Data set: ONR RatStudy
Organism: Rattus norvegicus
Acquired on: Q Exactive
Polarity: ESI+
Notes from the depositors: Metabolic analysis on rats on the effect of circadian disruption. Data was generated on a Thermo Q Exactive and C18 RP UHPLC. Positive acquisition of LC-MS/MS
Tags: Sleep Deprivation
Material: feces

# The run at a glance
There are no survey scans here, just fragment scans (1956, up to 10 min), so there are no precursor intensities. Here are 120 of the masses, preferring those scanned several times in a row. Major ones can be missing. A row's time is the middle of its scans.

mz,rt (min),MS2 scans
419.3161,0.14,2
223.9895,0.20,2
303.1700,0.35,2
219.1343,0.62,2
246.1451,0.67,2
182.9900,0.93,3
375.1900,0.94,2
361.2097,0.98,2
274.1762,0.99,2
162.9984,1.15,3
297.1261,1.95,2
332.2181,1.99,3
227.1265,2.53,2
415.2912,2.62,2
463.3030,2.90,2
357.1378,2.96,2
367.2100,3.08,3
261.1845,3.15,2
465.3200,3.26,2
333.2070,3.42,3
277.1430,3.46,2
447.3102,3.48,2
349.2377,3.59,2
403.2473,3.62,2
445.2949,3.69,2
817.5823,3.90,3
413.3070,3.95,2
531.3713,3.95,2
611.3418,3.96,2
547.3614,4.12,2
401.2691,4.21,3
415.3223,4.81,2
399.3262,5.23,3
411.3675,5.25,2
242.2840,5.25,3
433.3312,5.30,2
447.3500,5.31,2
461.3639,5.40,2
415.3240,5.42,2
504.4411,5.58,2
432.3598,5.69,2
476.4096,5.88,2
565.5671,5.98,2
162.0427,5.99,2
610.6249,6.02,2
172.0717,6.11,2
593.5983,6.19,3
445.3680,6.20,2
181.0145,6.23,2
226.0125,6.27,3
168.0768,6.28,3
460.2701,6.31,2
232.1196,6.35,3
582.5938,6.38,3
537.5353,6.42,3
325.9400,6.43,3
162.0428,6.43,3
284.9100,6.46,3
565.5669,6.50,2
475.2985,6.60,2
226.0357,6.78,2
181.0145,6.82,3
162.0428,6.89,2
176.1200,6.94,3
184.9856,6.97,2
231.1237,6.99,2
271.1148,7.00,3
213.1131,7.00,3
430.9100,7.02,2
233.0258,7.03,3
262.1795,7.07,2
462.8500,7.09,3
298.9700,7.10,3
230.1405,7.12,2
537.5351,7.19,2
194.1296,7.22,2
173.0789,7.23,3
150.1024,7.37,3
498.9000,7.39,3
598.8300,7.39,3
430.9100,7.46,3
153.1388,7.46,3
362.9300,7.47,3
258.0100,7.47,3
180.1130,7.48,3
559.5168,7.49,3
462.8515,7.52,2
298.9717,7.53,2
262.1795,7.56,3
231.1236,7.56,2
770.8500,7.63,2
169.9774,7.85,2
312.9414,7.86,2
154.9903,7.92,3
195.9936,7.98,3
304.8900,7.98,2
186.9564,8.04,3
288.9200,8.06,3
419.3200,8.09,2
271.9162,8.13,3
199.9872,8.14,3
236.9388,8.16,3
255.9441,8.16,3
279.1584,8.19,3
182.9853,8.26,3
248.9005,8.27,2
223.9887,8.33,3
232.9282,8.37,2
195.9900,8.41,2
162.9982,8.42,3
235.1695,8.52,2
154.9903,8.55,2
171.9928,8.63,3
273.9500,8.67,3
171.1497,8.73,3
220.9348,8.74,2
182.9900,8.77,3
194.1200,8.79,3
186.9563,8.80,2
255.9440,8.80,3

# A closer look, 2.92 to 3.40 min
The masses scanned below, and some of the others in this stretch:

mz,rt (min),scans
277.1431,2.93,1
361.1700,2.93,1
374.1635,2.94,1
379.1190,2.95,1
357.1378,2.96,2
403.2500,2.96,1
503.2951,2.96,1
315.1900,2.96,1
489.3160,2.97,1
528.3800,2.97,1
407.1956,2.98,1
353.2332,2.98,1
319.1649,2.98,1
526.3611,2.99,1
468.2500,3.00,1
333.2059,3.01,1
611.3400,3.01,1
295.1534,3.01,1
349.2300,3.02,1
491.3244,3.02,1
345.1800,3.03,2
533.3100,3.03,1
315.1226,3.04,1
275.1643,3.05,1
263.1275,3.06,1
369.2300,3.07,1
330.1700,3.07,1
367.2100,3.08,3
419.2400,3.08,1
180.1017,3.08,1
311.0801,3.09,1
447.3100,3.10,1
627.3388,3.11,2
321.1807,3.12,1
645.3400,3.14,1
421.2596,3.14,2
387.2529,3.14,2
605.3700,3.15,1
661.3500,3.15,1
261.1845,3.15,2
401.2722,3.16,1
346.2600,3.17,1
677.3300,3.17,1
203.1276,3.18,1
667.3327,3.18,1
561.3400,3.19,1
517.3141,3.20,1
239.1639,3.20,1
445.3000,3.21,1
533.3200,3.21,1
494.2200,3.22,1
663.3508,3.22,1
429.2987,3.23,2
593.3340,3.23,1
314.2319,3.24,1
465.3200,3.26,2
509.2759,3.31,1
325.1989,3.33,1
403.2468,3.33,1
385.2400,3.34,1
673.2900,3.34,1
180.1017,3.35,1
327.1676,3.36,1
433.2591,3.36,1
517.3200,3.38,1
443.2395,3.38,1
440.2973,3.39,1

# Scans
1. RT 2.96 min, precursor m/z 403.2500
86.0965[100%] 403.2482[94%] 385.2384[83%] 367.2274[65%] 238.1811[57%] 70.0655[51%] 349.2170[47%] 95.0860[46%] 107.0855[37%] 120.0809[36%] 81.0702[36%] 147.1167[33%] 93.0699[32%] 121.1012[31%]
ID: Neutral losses: H2O to 385.2384, 2 H2O to 367.2274, 3 H2O to 349.2170. Low-mass fragments fit 147.1167 C11H15+, 121.1012 C9H13+, 120.0809 C8H10N+, 107.0855 C8H11+, 95.0860 C7H11+, 93.0699 C7H9+, 86.0965 C5H12N+, 81.0702 C6H9+, 70.0655 C4H8N+. Commonly read as 120.0809 (phenylalanine immonium), 86.0965 (leucine or isoleucine immonium), 70.0655 (proline immonium), though other structures fit. No formula scored well. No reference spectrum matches.

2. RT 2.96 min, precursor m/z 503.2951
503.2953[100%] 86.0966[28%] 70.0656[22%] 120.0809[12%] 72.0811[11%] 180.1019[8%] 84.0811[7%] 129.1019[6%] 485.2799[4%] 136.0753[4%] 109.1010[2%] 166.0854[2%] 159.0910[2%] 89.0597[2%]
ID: Low-mass fragments fit 120.0809 C8H10N+, 109.1010 C8H13+, 89.0597 C4H9O2+, 86.0966 C5H12N+, 84.0811 C5H10N+, 72.0811 C4H10N+, 70.0656 C4H8N+. Commonly read as 120.0809 (phenylalanine immonium), 86.0966 (leucine or isoleucine immonium), 84.0811 (lysine or pipecolate immonium), though other structures fit. Formula candidates: C24H43N2O9+ 0.21; C28H43N2O4S+ 0.08. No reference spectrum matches.

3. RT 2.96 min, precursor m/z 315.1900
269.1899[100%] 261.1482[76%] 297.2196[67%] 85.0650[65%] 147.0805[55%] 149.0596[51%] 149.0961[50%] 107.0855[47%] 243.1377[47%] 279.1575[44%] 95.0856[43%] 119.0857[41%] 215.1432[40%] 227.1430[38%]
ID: Low-mass fragments fit 119.0857 C9H11+, 107.0855 C8H11+, 95.0856 C7H11+. No formula scored well. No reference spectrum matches.

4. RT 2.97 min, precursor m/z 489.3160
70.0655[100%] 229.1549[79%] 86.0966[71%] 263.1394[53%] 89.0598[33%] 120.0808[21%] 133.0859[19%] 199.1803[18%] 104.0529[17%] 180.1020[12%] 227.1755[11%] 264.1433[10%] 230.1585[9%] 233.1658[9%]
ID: Low-mass fragments fit 120.0808 C8H10N+, 89.0598 C4H9O2+, 86.0966 C5H12N+, 70.0655 C4H8N+. Commonly read as 120.0808 (phenylalanine immonium), 89.0598 (polyethylene glycol unit), 86.0966 (leucine or isoleucine immonium), though other structures fit. Formula candidates: C24H45N2O8+ 0.22. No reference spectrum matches.

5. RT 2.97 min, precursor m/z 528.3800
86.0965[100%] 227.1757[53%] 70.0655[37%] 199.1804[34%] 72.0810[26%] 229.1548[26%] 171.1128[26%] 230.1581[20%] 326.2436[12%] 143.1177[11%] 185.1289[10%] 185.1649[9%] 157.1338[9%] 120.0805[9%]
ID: Likely formula C26H49N5O6 ([M+H]+, ion C26H50N5O6+). Confidence 0.96.
Peak formulas, by exact mass: m/z 326.2436 C17H32N3O3+; m/z 229.1548 C11H21N2O3+; m/z 227.1757 C12H23N2O2+; m/z 199.1804 C11H23N2O+; m/z 185.1649 C10H21N2O+; m/z 185.1289 C9H17N2O2+; m/z 171.1128 C8H15N2O2+; m/z 157.1338 C8H17N2O+; m/z 143.1177 C7H15N2O+; m/z 120.0805 C8H10N+; m/z 86.0965 C5H12N+; m/z 72.0810 C4H10N+; m/z 70.0655 C4H8N+

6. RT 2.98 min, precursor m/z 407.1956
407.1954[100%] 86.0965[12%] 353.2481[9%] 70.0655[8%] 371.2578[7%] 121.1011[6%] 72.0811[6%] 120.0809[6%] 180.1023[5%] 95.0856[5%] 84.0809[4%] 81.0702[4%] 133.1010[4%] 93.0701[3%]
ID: Best ion formula, uncertain: C22H28N2NaO4+. Another ion of the same compound would help confirm this. Confidence 0.73.
Peak formulas, by exact mass: m/z 407.1954 precursor; m/z 180.1023 C10H14NO2+; m/z 133.1010 C10H13+; m/z 121.1011 C9H13+; m/z 120.0809 C8H10N+; m/z 95.0856 C7H11+; m/z 93.0701 C7H9+; m/z 86.0965 C5H12N+; m/z 84.0809 C5H10N+; m/z 81.0702 C6H9+; m/z 72.0811 C4H10N+; m/z 70.0655 C4H8N+

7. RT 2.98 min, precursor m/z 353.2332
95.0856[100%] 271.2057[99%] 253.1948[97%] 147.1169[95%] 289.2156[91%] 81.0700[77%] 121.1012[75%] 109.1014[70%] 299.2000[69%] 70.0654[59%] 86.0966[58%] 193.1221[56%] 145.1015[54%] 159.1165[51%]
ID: Neutral losses: 3 H2O to 299.2000, CH2O2 + H2O to 289.2156. Low-mass fragments fit 159.1165 C12H15+, 147.1169 C11H15+, 145.1015 C11H13+, 121.1012 C9H13+, 109.1014 C8H13+, 95.0856 C7H11+, 86.0966 C5H12N+, 81.0700 C6H9+, 70.0654 C4H8N+. Commonly read as 86.0966 (leucine or isoleucine immonium), 70.0654 (proline immonium), though other structures fit. Formula candidates: C21H29N4O+ 0.36. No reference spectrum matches.

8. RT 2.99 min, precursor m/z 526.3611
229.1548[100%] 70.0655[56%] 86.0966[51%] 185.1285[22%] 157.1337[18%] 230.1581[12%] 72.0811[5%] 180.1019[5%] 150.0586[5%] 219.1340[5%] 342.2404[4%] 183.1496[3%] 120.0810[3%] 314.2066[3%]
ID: Likely formula C26H47N5O6 ([M+H]+, ion C26H48N5O6+). Confidence 0.92. Likely class: Polypeptides.
Peak formulas, by exact mass: m/z 229.1548 C11H21N2O3+; m/z 219.1340 C9H19N2O4+; m/z 185.1285 C9H17N2O2+; m/z 180.1019 C10H14NO2+; m/z 157.1337 C8H17N2O+; m/z 86.0966 C5H12N+; m/z 72.0811 C4H10N+; m/z 70.0655 C4H8N+

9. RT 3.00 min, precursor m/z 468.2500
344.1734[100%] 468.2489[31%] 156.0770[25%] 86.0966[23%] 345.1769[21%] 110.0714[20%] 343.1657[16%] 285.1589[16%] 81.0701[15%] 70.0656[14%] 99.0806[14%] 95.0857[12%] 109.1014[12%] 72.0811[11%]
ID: Low-mass fragments fit 109.1014 C8H13+, 95.0857 C7H11+, 86.0966 C5H12N+, 81.0701 C6H9+, 72.0811 C4H10N+, 70.0656 C4H8N+. Commonly read as 86.0966 (leucine or isoleucine immonium), though other structures fit. Formula candidates: C26H34N3O5+ 0.37. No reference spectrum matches.

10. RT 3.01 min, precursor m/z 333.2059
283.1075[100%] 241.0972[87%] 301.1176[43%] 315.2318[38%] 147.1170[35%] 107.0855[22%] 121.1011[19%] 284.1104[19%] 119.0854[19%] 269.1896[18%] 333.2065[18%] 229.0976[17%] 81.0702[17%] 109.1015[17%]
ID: Neutral losses: CH2O2 + H2O to 269.1896. Low-mass fragments fit 147.1170 C11H15+, 121.1011 C9H13+, 119.0854 C9H11+, 109.1015 C8H13+, 107.0855 C8H11+, 81.0702 C6H9+. No formula scored well. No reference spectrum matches.

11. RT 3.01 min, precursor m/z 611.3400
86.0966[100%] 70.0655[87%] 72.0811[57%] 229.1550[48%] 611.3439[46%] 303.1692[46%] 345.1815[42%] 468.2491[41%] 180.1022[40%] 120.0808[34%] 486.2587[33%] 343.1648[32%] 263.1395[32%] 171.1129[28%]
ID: Best ion formula, uncertain: C33H47N4O7+. This scan alone may not settle the call. Confidence 0.68.
Peak formulas, by exact mass: m/z 611.3439 precursor; m/z 486.2587 C26H36N3O6+ (C7H11NO lost); m/z 468.2491 C26H34N3O5+ (C7H13NO2 lost); m/z 345.1815 C19H25N2O4+; m/z 343.1648 C19H23N2O4+; m/z 303.1692 C17H23N2O3+; m/z 263.1395 C14H19N2O3+; m/z 229.1550 C11H21N2O3+; m/z 180.1022 C10H14NO2+; m/z 171.1129 C8H15N2O2+; m/z 120.0808 C8H10N+; m/z 86.0966 C5H12N+; m/z 72.0811 C4H10N+; m/z 70.0655 C4H8N+

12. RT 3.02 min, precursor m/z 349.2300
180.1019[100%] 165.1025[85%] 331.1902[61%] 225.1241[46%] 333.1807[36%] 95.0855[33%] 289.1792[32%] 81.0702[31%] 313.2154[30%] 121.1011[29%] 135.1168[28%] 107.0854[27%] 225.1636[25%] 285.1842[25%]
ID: Low-mass fragments fit 135.1168 C10H15+, 121.1011 C9H13+, 107.0854 C8H11+, 95.0855 C7H11+, 81.0702 C6H9+. No formula scored well. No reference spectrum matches.

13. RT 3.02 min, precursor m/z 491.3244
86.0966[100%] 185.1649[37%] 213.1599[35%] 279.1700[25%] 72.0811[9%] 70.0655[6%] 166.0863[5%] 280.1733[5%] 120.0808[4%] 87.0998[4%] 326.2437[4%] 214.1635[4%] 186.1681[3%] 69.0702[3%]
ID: [M+H]+ of C26H42N4O5; a weak lead is CC(C)CC(N)C(=O)NC(CC(C)C)C(=O)NC(C(=O)NC(Cc1ccccc1)C(=O)O)C(C)C or something close to it. Confidence 0.53. Likely class: Polypeptides.
Peak formulas, by exact mass: m/z 279.1700 C15H23N2O3+; m/z 213.1599 C11H21N2O2+; m/z 185.1649 C10H21N2O+; m/z 166.0863 C9H12NO2+; m/z 120.0808 C8H10N+; m/z 86.0966 C5H12N+; m/z 72.0811 C4H10N+; m/z 70.0655 C4H8N+

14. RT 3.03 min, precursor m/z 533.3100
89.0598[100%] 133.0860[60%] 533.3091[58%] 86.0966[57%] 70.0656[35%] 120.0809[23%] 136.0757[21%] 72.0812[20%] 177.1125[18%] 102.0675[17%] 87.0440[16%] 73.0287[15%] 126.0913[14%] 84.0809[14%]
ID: Low-mass fragments fit 120.0809 C8H10N+, 89.0598 C4H9O2+, 87.0440 C4H7O2+, 86.0966 C5H12N+, 84.0809 C5H10N+, 73.0287 C3H5O2+, 72.0812 C4H10N+, 70.0656 C4H8N+. Commonly read as 120.0809 (phenylalanine immonium), 89.0598 (polyethylene glycol unit), 86.0966 (leucine or isoleucine immonium), though other structures fit. No formula scored well. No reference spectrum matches.

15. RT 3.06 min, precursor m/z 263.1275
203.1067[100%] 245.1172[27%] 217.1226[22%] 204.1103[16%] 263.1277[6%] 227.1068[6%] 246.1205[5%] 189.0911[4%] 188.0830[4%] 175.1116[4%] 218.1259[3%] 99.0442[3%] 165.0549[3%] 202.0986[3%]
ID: Composition C15H19O4+; not identified further. Confidence 1.00.
Peak formulas, by exact mass: m/z 263.1277 precursor; m/z 245.1172 C15H17O3+ (H2O lost); m/z 227.1068 C15H15O2+ (2 H2O lost); m/z 217.1226 C14H17O2+ (CH2O2 lost); m/z 203.1067 C13H15O2+ (C2H4O2 lost); m/z 189.0911 C12H13O2+ (C3H6O2 lost); m/z 175.1116 C12H15O+ (C3H4O3 lost)

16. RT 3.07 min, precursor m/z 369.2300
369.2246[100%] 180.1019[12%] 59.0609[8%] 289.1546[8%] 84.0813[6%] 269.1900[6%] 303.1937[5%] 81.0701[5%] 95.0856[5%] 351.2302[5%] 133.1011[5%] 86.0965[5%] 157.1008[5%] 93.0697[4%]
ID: Low-mass fragments fit 157.1008 C12H13+, 133.1011 C10H13+, 95.0856 C7H11+, 93.0697 C7H9+, 86.0965 C5H12N+, 84.0813 C5H10N+, 81.0701 C6H9+, 59.0609 C2H7N2+. Commonly read as 86.0965 (leucine or isoleucine immonium), 84.0813 (lysine or pipecolate immonium), though other structures fit. No formula scored well. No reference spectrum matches.

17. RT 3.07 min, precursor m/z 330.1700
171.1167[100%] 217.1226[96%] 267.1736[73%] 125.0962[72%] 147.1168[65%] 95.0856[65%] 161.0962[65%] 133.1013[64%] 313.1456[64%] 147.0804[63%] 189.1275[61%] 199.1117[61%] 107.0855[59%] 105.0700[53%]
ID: Composition C19H24NO4+; not identified further. Confidence 0.98.
Peak formulas, by exact mass: m/z 313.1456 C19H21O4+ (NH3 lost); m/z 217.1226 C14H17O2+ (C5H7NO2 lost); m/z 199.1117 C14H15O+ (C5H9NO3 lost); m/z 189.1275 C13H17O+ (C6H7NO3 lost); m/z 171.1167 C13H15+ (C6H9NO4 lost); m/z 161.0962 C11H13O+ (C8H11NO3 lost); m/z 147.1168 C11H15+ (C8H9NO4 lost); m/z 147.0804 C10H11O+ (C9H13NO3 lost); m/z 133.1013 C10H13+ (C9H11NO4 lost); m/z 125.0962 C8H13O+; m/z 107.0855 C8H11+; m/z 105.0700 C8H9+; m/z 95.0856 C7H11+

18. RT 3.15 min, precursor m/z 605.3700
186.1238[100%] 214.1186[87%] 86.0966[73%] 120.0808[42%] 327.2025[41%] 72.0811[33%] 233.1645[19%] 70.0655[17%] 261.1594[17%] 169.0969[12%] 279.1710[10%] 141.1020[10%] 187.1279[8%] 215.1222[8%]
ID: Likely formula C30H48N6O7 ([M+H]+, ion C30H49N6O7+). Confidence 0.99.
Peak formulas, by exact mass: m/z 327.2025 C15H27N4O4+; m/z 279.1710 C15H23N2O3+; m/z 261.1594 C15H21N2O2+; m/z 233.1645 C14H21N2O+; m/z 214.1186 C9H16N3O3+; m/z 186.1238 C8H16N3O2+; m/z 169.0969 C8H13N2O2+; m/z 141.1020 C7H13N2O+; m/z 120.0808 C8H10N+; m/z 86.0966 C5H12N+; m/z 72.0811 C4H10N+; m/z 70.0655 C4H8N+

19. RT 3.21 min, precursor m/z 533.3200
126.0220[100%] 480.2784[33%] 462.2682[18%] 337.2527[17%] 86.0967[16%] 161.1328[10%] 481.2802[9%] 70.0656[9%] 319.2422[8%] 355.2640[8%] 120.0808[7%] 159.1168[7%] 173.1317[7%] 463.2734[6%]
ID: Low-mass fragments fit 161.1328 C12H17+, 159.1168 C12H15+, 120.0808 C8H10N+, 86.0967 C5H12N+, 70.0656 C4H8N+. Commonly read as 86.0967 (leucine or isoleucine immonium), though other structures fit. No formula scored well. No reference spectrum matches.

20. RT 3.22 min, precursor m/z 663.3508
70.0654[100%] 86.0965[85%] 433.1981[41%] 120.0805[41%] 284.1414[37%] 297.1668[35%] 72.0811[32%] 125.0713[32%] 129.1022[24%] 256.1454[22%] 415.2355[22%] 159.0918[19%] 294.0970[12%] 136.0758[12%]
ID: Best ion formula, uncertain: C35H47N6O7+. Confidence 0.53.
Peak formulas, by exact mass: m/z 256.1454 C15H18N3O+; m/z 159.0918 C10H11N2+; m/z 136.0758 C8H10NO+; m/z 129.1022 C6H13N2O+; m/z 125.0713 C6H9N2O+; m/z 120.0805 C8H10N+; m/z 86.0965 C5H12N+; m/z 72.0811 C4H10N+; m/z 70.0654 C4H8N+

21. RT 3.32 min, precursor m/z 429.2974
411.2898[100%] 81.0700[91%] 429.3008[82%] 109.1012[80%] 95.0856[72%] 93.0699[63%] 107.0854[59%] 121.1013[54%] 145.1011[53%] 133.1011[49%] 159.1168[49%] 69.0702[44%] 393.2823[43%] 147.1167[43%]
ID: Low-mass fragments fit 159.1168 C12H15+, 147.1167 C11H15+, 145.1011 C11H13+, 133.1011 C10H13+, 121.1013 C9H13+, 109.1012 C8H13+, 107.0854 C8H11+, 95.0856 C7H11+, 93.0699 C7H9+, 81.0700 C6H9+, 69.0702 C5H9+. No formula scored well. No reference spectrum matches.

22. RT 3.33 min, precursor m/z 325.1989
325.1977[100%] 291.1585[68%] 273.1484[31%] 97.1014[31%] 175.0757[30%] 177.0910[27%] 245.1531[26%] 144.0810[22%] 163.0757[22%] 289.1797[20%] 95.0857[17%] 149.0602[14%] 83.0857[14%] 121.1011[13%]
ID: Low-mass fragments fit 144.0810 C10H10N+, 121.1011 C9H13+, 97.1014 C7H13+, 95.0857 C7H11+, 83.0857 C6H11+. No formula scored well. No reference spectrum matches.

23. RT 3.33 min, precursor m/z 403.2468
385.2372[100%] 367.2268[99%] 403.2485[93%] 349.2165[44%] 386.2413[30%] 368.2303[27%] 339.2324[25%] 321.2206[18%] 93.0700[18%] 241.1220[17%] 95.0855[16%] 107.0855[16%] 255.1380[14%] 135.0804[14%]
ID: Formula C24H34O5, ion [M+H]+. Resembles Dehydrocholic acid (CC(CCC(=O)O)C1CCC2C3C(=O)CC4CC(=O)CCC4(C)C3CC(=O)C12C) but not peak for peak; possibly an isomer. (Lipids and lipid-like molecules / Steroids and steroid derivatives).
Peak formulas, by exact mass: m/z 403.2485 precursor; m/z 385.2372 C24H33O4+ (H2O lost); m/z 367.2268 C24H31O3+ (2 H2O lost); m/z 349.2165 C24H29O2+ (3 H2O lost); m/z 339.2324 C23H31O2+ (CH2O2 + H2O lost); m/z 321.2206 C23H29O+; m/z 107.0855 C8H11+; m/z 95.0855 C7H11+; m/z 93.0700 C7H9+

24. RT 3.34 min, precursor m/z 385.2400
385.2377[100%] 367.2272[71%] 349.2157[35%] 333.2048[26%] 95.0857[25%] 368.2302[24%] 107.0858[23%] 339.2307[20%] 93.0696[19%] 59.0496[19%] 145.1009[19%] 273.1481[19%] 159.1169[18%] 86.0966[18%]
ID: Low-mass fragments fit 159.1169 C12H15+, 145.1009 C11H13+, 107.0858 C8H11+, 95.0857 C7H11+, 93.0696 C7H9+, 86.0966 C5H12N+, 59.0496 C3H7O+. Commonly read as 86.0966 (leucine or isoleucine immonium), though other structures fit. No formula scored well. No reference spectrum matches.

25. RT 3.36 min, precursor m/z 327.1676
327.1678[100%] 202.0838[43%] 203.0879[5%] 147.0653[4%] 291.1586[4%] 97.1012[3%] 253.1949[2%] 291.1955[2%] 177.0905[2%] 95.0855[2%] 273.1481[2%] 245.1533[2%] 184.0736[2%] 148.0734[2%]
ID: Low-mass fragments fit 97.1012 C7H13+, 95.0855 C7H11+. No formula scored well. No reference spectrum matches.

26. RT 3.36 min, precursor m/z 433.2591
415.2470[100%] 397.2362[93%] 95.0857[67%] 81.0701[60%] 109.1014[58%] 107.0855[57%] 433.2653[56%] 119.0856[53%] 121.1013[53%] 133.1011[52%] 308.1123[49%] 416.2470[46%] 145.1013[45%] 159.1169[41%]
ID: Neutral losses: H2O to 415.2470, 2 H2O to 397.2362. Formula candidates: C25H37O6+ 0.87. If C25H37O6+: assigned ions: 415.2470 C25H35O5+, 397.2362 C25H33O4+, 159.1169 C12H15+, 145.1013 C11H13+, 133.1011 C10H13+, 121.1013 C9H13+, 119.0856 C9H11+, 109.1014 C8H13+, 107.0855 C8H11+, 95.0857 C7H11+, 81.0701 C6H9+. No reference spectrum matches. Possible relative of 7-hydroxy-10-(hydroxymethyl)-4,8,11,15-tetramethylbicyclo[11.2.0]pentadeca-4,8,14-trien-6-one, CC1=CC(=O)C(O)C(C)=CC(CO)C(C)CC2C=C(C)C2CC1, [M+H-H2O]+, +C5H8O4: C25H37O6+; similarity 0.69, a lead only.

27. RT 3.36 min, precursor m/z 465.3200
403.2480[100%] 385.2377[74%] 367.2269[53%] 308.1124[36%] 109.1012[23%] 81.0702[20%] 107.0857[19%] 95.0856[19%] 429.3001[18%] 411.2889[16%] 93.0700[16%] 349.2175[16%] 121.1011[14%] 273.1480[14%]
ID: [M+H]+ of C27H44O6; best candidate, uncertain: Ecdysone, CC(C(O)CCC(C)(C)O)C1CCC2(O)C3=CC(=O)C4CC(O)C(O)CC4(C)C3CCC12C. This scan alone may not settle the call. Confidence 0.64.
Chance of each structure for C27H44O6 [M+H]+: Ecdysone, CC(C(O)CCC(C)(C)O)C1CCC2(O)C3=CC(=O)C4CC(O)C(O)CC4(C)C3CCC12C: 0.64; CC(CCC(O)C(C)(C)O)C1CCC2C(=CC3OOCC4=C3CC(O)CC4O)CCCC21C: 0.05; CC(C)(O)CCC(O)C(C)(O)C1CCC2C3=CC(=O)C4CC(O)C(O)CC4(C)C3CCC21C: 0.05; Ponasterone A, CC(C)CCC(O)C(C)(O)C1CCC2(O)C3=CC(=O)C4CC(O)C(O)CC4(C)C3CCC12C: 0.03; none of these: 0.23
Peak formulas, by exact mass: m/z 429.3001 C27H41O4+ (2 H2O lost); m/z 411.2889 C27H39O3+ (3 H2O lost); m/z 403.2480 C24H35O5+; m/z 385.2377 C24H33O4+; m/z 367.2269 C24H31O3+; m/z 349.2175 C24H29O2+; m/z 121.1011 C9H13+; m/z 109.1012 C8H13+; m/z 107.0857 C8H11+; m/z 95.0856 C7H11+; m/z 93.0700 C7H9+; m/z 81.0702 C6H9+

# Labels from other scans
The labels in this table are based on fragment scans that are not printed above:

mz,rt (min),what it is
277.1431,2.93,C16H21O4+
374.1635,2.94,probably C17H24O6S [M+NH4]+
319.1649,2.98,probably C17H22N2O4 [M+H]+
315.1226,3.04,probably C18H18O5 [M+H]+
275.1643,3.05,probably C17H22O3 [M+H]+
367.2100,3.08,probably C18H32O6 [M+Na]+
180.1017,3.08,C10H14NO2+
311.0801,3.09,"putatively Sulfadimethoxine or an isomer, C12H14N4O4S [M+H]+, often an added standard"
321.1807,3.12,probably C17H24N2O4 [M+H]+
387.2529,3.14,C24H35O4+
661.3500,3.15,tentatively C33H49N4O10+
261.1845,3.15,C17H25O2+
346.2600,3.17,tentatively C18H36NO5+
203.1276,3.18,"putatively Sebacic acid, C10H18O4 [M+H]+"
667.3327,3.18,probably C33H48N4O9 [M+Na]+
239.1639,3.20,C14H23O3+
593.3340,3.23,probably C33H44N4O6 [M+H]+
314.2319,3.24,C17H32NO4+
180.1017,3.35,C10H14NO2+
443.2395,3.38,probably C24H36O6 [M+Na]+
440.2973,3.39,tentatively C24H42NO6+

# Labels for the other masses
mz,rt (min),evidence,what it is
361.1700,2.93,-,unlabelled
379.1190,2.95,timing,probably [M+Na]+ of the molecule that gives 374.1635 (C17H24O6S)
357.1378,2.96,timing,probably [M+H]+ of the molecule that gives 374.1635 (C17H24O6S)
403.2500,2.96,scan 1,unlabelled
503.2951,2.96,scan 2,unlabelled
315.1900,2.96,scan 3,unlabelled
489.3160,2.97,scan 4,unlabelled
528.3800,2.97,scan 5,probably C26H49N5O6 [M+H]+
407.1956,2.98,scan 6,tentatively C22H28N2NaO4+
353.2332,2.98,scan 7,unlabelled
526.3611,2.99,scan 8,probably C26H47N5O6 [M+H]+
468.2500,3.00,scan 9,unlabelled
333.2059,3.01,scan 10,unlabelled
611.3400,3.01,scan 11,tentatively C33H47N4O7+
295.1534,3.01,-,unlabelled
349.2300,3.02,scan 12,unlabelled
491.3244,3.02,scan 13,"tentatively CC(C)CC(N)C(=O)NC(CC(C)C)C(=O)NC(C(=O)NC(Cc1ccccc1)C(=O)O)C(C)C or an isomer, C26H42N4O5 [M+H]+"
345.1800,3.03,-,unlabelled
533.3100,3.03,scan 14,unlabelled
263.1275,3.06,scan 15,C15H19O4+
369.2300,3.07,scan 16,unlabelled
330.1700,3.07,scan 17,C19H24NO4+
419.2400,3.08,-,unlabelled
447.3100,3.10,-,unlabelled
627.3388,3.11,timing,probably [M+H-H2O]+ of the molecule that gives 667.3327 (C33H48N4O9)
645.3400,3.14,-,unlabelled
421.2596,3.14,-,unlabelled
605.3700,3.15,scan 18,probably C30H48N6O7 [M+H]+
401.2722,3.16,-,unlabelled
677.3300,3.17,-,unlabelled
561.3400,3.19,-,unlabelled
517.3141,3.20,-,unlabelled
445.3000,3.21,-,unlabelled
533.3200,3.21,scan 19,unlabelled
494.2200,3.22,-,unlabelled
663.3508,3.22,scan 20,tentatively C35H47N6O7+
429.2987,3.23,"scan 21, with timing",probably [M+H-2H2O]+ of the molecule that gives 465.3200 (tentatively Ecdysone)
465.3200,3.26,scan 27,"tentatively Ecdysone, C27H44O6 [M+H]+"
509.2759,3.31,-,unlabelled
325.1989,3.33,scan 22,unlabelled
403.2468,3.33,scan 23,"tentatively Dehydrocholic acid or an isomer, C24H34O5 [M+H]+"
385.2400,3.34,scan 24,unlabelled
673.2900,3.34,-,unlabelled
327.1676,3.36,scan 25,unlabelled
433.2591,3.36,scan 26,unlabelled
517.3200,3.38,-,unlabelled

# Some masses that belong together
- At 2.94 min, 3 masses probably come from one molecule, C17H24O6S: 374.1635 [M+NH4]+, 357.1378 [M+H]+ and 379.1190 [M+Na]+.
- At 3.18 min, 2 masses probably come from one molecule, C33H48N4O9: 667.3327 [M+Na]+ and 627.3388 [M+H-H2O]+.
- At 3.26 min, 2 masses probably come from one molecule, tentatively Ecdysone (C27H44O6): 465.3200 [M+H]+ and 429.2987 [M+H-2H2O]+.